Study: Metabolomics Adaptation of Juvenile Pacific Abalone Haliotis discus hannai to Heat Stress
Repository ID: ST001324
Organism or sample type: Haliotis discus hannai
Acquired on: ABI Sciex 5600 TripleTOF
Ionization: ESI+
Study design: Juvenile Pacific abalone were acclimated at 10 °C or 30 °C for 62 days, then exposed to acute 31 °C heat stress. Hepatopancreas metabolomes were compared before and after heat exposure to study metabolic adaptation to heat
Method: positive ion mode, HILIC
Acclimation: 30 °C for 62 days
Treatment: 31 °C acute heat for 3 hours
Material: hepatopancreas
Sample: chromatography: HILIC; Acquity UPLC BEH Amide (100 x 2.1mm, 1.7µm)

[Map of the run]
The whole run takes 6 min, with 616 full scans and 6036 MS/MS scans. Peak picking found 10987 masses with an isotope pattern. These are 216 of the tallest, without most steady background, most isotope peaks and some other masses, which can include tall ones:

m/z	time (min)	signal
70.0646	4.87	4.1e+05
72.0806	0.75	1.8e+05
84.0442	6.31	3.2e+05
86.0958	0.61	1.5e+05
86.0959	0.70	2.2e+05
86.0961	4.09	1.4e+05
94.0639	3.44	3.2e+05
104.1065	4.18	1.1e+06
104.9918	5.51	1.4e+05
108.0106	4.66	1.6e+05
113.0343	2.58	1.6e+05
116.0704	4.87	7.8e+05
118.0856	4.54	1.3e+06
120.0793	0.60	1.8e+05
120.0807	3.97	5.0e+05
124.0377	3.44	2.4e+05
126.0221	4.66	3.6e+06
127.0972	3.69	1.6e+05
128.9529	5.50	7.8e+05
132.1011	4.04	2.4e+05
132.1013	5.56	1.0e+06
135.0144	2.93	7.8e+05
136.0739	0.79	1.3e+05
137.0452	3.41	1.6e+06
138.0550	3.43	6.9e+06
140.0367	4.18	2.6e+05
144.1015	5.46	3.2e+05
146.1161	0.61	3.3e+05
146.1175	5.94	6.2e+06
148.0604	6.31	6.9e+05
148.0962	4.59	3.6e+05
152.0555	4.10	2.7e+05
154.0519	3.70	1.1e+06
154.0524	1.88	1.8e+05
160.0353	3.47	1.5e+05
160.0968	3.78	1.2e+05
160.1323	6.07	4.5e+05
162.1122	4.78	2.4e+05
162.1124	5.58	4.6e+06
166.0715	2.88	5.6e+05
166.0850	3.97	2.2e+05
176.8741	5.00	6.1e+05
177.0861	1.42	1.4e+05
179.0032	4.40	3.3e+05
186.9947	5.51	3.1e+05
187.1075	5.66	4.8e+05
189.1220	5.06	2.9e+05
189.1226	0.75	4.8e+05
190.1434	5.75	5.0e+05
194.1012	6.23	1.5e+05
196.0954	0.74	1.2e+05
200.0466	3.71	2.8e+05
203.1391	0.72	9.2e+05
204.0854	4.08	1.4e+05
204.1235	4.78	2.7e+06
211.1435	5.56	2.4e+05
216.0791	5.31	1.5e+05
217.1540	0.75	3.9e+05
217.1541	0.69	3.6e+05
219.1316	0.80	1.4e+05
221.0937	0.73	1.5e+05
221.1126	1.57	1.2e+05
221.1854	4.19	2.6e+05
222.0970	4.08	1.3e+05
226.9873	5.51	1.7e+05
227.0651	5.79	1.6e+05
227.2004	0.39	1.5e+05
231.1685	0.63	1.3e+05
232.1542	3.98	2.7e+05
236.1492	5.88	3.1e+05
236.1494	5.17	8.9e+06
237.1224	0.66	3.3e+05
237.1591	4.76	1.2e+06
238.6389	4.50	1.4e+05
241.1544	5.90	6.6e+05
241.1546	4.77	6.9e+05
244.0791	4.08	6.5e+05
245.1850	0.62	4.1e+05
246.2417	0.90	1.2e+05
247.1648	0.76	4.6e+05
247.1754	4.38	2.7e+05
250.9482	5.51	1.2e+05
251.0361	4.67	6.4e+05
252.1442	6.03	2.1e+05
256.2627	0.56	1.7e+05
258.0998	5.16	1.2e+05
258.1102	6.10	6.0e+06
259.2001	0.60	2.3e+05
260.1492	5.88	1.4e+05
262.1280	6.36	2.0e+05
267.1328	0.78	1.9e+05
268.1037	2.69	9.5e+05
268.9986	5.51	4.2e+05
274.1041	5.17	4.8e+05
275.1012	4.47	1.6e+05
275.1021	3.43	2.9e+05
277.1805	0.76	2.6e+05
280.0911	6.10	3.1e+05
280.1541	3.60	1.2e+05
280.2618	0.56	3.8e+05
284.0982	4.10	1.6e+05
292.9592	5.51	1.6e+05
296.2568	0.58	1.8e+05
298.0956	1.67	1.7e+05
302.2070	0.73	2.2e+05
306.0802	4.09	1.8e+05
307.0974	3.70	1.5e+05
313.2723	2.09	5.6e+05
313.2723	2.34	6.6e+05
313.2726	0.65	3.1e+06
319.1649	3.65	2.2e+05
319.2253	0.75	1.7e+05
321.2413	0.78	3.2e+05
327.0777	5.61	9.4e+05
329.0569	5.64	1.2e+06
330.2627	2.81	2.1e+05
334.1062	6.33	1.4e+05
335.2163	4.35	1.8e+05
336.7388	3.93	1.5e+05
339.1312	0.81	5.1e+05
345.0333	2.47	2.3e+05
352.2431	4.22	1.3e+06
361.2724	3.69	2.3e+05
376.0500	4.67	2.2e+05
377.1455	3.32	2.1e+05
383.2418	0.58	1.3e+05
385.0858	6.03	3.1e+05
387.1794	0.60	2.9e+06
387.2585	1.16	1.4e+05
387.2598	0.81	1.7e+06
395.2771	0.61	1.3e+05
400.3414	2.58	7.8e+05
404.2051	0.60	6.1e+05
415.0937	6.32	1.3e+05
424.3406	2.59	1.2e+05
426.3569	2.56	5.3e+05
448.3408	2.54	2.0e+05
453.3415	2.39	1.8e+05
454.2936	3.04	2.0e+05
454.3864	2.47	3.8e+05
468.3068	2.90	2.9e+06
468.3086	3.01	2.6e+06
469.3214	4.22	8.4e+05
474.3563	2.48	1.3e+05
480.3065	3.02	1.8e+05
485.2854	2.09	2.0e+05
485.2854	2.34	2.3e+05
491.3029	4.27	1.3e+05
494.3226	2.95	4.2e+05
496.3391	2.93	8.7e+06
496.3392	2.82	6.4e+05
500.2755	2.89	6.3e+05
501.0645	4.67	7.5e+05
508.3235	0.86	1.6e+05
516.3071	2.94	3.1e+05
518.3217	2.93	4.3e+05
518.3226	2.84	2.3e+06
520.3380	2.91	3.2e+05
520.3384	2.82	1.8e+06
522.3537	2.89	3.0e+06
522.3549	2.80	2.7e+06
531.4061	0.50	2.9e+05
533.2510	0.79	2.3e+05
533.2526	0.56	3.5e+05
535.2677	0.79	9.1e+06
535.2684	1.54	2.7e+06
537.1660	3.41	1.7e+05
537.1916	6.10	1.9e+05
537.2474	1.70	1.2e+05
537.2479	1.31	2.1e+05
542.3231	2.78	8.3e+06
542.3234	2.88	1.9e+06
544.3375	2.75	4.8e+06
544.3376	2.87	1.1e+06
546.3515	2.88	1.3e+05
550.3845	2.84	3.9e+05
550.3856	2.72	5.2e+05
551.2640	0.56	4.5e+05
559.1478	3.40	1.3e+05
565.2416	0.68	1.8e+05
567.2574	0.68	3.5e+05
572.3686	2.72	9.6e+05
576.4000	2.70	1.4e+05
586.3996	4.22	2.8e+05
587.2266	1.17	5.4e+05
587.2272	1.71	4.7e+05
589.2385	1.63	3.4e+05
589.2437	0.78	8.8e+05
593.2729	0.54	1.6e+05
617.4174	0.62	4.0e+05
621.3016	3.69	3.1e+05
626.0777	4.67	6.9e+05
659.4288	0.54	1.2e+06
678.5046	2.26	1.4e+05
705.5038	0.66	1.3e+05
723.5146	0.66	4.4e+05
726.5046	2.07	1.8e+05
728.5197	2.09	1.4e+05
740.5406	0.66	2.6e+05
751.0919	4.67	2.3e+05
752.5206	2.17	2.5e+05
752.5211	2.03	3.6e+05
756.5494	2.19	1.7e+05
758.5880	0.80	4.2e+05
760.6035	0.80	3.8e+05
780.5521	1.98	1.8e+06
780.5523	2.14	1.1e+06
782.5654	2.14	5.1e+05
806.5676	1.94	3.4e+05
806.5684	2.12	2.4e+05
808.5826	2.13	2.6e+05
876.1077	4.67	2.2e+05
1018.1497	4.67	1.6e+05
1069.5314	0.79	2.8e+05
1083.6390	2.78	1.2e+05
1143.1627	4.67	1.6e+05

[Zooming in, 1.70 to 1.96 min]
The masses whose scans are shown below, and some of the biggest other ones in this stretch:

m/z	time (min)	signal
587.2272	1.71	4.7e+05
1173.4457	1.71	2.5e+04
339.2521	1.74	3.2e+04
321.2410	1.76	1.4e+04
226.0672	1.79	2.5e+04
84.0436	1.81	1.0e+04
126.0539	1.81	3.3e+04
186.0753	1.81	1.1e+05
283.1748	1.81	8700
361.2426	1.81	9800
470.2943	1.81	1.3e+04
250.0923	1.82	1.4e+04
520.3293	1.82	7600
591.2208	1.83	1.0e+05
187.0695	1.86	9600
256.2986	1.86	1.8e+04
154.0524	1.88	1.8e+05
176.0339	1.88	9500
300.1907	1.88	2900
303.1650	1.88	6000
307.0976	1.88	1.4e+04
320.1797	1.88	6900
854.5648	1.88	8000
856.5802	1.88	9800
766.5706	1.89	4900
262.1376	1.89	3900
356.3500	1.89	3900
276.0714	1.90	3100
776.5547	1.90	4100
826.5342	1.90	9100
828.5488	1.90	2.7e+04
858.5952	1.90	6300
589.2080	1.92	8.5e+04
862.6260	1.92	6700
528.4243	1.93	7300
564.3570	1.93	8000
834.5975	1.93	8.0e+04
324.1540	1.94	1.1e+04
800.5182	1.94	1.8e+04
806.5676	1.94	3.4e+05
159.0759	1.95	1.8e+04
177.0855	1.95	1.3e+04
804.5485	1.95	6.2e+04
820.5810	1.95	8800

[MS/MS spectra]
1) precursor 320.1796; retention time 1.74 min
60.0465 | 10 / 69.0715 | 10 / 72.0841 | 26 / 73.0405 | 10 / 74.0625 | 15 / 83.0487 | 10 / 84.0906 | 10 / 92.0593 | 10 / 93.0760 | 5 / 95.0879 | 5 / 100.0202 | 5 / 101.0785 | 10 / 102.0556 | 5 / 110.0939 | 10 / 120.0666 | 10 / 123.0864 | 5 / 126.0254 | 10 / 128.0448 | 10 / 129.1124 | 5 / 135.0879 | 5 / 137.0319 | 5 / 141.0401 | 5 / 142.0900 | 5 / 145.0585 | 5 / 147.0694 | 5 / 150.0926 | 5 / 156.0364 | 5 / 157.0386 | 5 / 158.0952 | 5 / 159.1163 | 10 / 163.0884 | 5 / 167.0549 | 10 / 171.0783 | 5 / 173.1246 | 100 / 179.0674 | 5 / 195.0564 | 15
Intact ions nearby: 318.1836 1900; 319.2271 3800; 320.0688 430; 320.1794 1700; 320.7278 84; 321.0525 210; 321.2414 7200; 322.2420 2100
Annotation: Low-mass fragments fit 120.0666 C4H10NO3+, 102.0556 C4H8NO2+, 95.0879 C7H11+, 73.0405 C2H5N2O+, 69.0715 C5H9+.

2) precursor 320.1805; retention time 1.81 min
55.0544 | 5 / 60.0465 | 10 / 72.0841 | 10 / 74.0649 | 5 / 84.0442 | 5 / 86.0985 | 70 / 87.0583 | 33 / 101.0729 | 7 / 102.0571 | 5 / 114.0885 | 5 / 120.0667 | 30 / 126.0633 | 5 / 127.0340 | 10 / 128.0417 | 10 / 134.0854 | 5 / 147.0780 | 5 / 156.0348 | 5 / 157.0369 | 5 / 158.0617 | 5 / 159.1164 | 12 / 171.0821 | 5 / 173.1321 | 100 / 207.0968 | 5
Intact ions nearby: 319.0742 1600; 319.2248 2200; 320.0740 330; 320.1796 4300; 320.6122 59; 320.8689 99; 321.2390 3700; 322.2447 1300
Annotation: Ion formula probably C13H26N3O6+. The call may need more than this one scan.

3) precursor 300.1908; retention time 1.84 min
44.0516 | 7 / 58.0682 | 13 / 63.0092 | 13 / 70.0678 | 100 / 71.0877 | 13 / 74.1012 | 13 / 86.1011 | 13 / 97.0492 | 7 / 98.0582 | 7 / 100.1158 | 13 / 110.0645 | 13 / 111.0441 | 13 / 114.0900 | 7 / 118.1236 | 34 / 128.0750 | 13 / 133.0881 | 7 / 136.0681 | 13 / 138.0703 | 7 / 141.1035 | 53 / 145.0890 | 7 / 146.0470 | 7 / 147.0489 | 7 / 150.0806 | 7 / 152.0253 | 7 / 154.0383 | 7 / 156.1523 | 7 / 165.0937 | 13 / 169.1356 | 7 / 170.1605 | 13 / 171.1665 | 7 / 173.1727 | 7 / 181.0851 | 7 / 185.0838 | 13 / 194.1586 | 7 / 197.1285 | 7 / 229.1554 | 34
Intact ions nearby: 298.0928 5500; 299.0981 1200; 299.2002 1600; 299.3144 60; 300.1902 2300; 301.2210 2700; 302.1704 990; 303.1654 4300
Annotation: C14H26N3O4+; most likely C14H25N3O4 as [M+H]+. No structure assigned. Much of the strong signal is not assigned to this ion.

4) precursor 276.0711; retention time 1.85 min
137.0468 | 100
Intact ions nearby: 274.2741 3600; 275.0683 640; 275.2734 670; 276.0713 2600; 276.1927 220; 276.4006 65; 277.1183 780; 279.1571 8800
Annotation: Tentative formulas, best first: C11H18NO3S2+ 0.11.

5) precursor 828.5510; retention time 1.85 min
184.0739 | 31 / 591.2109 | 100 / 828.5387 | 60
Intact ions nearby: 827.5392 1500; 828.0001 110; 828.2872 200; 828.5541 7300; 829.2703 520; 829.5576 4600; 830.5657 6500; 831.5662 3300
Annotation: Ion formula probably C48H79NO8P+. Much of the strong signal is not assigned to this ion.

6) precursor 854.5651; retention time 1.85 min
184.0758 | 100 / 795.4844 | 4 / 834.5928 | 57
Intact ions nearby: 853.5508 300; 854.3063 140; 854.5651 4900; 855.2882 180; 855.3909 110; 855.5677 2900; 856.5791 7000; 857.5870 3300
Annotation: Ion formula C48H82NNaO8P+; adduct and structure open. This ion alone may not settle the call. Confidence 0.97.

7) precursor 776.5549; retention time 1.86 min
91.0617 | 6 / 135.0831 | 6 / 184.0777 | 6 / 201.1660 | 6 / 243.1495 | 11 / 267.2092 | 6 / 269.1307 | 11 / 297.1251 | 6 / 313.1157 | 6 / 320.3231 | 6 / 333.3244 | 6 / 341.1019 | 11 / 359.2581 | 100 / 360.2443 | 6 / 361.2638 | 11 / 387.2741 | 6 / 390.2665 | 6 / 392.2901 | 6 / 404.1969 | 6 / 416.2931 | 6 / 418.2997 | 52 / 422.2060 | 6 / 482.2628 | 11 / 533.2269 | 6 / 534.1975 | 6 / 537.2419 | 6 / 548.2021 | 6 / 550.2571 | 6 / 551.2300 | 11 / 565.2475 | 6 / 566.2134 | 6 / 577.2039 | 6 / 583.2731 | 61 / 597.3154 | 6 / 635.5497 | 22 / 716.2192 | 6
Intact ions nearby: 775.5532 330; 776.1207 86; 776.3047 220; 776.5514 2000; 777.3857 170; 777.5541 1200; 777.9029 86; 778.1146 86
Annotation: Ion formula probably C45H79NO7P+. Confidence 0.61. Class: Glycerophospholipids.
Peak formulas, by exact mass: 135.0831 C9H11O+ | 184.0777 C12H10NO+ | 201.1660 C15H21+ | 267.2092 C13H32O3P+ | 269.1307 C14H22O3P+ | 297.1251 C15H22O4P+ | 359.2581 C23H35O3+ | 390.2665 C23H36NO4+ | 416.2931 C22H43NO4P+ | 418.2997 C25H40NO4+ | 635.5497 C43H71O3+

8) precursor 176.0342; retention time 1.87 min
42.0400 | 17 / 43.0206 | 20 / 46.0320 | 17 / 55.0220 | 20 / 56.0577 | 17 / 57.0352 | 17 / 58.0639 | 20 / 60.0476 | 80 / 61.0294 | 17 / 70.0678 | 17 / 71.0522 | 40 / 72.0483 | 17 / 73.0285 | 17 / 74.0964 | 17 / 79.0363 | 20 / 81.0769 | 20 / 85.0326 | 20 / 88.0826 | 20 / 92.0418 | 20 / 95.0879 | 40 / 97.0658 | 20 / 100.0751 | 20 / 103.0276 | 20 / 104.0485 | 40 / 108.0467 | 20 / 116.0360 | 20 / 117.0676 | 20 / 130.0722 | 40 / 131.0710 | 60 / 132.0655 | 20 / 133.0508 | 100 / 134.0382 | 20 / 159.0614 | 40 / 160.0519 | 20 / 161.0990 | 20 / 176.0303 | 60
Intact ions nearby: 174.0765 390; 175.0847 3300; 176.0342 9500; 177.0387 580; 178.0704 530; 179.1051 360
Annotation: Low-mass fragments fit 61.0294 C2H5O2+, 57.0352 C3H5O+.

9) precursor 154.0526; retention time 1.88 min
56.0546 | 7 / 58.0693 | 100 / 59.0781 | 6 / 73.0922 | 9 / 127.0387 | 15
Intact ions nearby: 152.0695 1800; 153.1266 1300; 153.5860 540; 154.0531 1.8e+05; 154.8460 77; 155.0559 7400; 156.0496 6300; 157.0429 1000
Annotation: Ion formula probably C4H12NO3S+. The call may need more than this one scan. Much of the strong signal is not assigned to this ion.

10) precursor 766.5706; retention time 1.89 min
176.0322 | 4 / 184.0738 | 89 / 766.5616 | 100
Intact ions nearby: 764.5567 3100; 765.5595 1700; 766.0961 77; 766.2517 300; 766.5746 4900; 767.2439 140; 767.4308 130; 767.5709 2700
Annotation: Lipid: PC O-36:5 (C44H80NO7P, [M+H]+).
Peak formulas, by exact mass: 176.0322 C2H11NO6P+ | 184.0738 C5H15NO4P+

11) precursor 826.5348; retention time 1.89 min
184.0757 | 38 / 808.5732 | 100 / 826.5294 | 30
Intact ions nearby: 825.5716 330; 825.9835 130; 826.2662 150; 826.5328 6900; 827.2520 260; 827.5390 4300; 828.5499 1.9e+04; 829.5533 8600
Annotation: Ion formula C46H78NNaO8P+; adduct and structure open. This ion alone may not settle the call. Much of the strong signal is not assigned to this ion.

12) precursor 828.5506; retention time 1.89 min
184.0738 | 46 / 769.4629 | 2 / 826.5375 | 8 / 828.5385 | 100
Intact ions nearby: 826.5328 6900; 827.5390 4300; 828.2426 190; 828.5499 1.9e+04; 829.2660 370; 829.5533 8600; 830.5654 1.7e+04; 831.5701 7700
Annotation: Ion formula probably C46H80NNaO8P+. This ion alone may not settle the call. Confidence 0.88.

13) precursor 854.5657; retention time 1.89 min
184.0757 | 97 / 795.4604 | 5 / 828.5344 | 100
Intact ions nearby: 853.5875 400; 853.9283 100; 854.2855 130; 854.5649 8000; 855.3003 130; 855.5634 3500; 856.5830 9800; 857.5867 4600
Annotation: Ion formula probably C48H82NNaO8P+. This ion alone may not settle the call.

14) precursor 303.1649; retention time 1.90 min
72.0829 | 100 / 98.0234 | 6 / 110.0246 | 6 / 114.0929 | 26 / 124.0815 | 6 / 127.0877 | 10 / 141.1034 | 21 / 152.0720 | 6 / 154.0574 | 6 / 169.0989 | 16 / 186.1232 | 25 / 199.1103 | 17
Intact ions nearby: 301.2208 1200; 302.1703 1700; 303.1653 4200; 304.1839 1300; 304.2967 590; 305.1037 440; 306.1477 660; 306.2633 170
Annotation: Low-mass fragments fit 110.0246 C5H4NO2+, 72.0829 C4H10N+.

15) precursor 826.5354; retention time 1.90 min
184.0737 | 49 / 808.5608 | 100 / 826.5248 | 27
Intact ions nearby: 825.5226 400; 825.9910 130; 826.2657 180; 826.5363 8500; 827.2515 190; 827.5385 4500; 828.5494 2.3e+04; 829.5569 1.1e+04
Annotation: Ion formula C46H78NNaO8P+; adduct and structure open. This ion alone may not settle the call. Much of the strong signal is not assigned to this ion.

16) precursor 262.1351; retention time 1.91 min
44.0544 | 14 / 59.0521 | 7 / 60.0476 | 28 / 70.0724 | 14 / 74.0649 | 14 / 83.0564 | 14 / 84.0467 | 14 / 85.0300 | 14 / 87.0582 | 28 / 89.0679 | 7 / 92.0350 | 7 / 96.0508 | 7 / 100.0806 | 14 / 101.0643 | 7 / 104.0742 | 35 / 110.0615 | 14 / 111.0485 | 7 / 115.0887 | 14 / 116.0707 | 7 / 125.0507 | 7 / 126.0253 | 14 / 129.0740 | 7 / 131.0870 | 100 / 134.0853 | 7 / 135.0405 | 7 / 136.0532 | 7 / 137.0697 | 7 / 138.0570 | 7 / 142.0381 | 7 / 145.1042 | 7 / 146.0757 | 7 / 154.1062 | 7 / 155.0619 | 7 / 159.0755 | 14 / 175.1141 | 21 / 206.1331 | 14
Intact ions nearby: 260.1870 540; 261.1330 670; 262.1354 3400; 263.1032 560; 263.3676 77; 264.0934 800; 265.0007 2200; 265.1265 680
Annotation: Low-mass fragments fit 131.0870 C10H11+, 115.0887 C5H11N2O+, 85.0300 C4H5O2+.

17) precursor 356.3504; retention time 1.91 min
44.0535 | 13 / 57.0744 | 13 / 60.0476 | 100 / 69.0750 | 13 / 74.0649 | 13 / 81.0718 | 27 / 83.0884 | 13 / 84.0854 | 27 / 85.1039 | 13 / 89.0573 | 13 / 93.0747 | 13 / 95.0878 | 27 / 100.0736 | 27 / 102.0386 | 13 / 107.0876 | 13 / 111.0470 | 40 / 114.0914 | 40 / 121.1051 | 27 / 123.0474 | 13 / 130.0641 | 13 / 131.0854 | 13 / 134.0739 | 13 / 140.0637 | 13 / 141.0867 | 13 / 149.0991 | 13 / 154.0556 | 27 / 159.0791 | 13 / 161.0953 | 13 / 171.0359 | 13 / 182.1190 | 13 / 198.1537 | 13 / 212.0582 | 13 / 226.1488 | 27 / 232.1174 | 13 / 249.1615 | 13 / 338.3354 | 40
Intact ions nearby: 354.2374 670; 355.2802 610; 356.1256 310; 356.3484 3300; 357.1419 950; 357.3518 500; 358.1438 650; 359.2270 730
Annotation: Ion formula probably C22H46NO2+. The call may need more than this one scan. Much of the strong signal is not assigned to this ion.

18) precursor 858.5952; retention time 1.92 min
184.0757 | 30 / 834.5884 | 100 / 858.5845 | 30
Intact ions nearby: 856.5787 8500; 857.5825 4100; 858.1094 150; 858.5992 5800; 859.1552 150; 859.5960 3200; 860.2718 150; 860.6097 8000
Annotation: Ion formula probably C50H85NO8P+. Much of the strong signal is not assigned to this ion.

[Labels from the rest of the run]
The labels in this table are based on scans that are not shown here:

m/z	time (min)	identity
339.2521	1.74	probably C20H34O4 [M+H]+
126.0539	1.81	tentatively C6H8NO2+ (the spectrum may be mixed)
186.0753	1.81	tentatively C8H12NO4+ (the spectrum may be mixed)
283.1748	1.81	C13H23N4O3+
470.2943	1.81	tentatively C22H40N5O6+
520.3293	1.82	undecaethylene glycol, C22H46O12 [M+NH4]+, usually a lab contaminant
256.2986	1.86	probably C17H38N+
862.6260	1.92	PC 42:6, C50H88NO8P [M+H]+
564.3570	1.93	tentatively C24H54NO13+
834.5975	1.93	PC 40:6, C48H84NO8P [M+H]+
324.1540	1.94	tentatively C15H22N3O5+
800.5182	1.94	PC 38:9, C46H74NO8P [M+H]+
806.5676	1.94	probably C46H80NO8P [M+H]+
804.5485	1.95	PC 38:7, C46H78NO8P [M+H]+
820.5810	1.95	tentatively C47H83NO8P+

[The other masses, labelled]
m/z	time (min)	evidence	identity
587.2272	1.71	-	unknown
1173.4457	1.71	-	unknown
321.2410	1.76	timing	probably [M+H-H2O]+ of the molecule that gives 339.2521 (C20H34O4)
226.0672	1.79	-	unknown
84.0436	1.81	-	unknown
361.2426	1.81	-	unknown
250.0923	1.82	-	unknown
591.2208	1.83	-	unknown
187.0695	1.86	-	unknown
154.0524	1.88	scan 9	tentatively C4H12NO3S+ (the spectrum may be mixed), which with 176.0339 and 307.0976 fits [M+H]+ of C4H11NO3S
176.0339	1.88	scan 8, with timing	probably [M+Na]+ of the molecule that gives 154.0524 (tentatively C4H11NO3S)
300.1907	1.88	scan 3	probably C14H25N3O4 [M+H]+ (the spectrum may be mixed)
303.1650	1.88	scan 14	unknown
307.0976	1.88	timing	probably [2M+H]+ of the molecule that gives 154.0524 (tentatively C4H11NO3S)
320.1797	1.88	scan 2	tentatively C13H26N3O6+
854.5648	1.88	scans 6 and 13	probably C48H82NNaO8P+
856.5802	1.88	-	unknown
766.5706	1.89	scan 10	PC O-36:5, C44H80NO7P [M+H]+
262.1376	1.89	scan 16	unknown
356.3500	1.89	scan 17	tentatively C22H46NO2+ (the spectrum may be mixed)
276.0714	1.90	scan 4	unknown
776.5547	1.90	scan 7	tentatively C45H79NO7P+
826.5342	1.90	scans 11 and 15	probably C46H78NNaO8P+ (the spectrum may be mixed)
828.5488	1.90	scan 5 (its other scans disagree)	tentatively C48H79NO8P+ (the spectrum may be mixed)
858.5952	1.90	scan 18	tentatively C50H85NO8P+ (the spectrum may be mixed)
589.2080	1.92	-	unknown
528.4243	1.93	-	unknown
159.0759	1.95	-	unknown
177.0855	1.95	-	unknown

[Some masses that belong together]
- At 1.74 min, 2 masses probably come from one molecule, C20H34O4: 339.2521 [M+H]+ and 321.2410 [M+H-H2O]+.
- At 1.88 min, 3 masses probably come from one molecule, C4H11NO3S: 154.0524 [M+H]+, 176.0339 [M+Na]+ and 307.0976 [2M+H]+.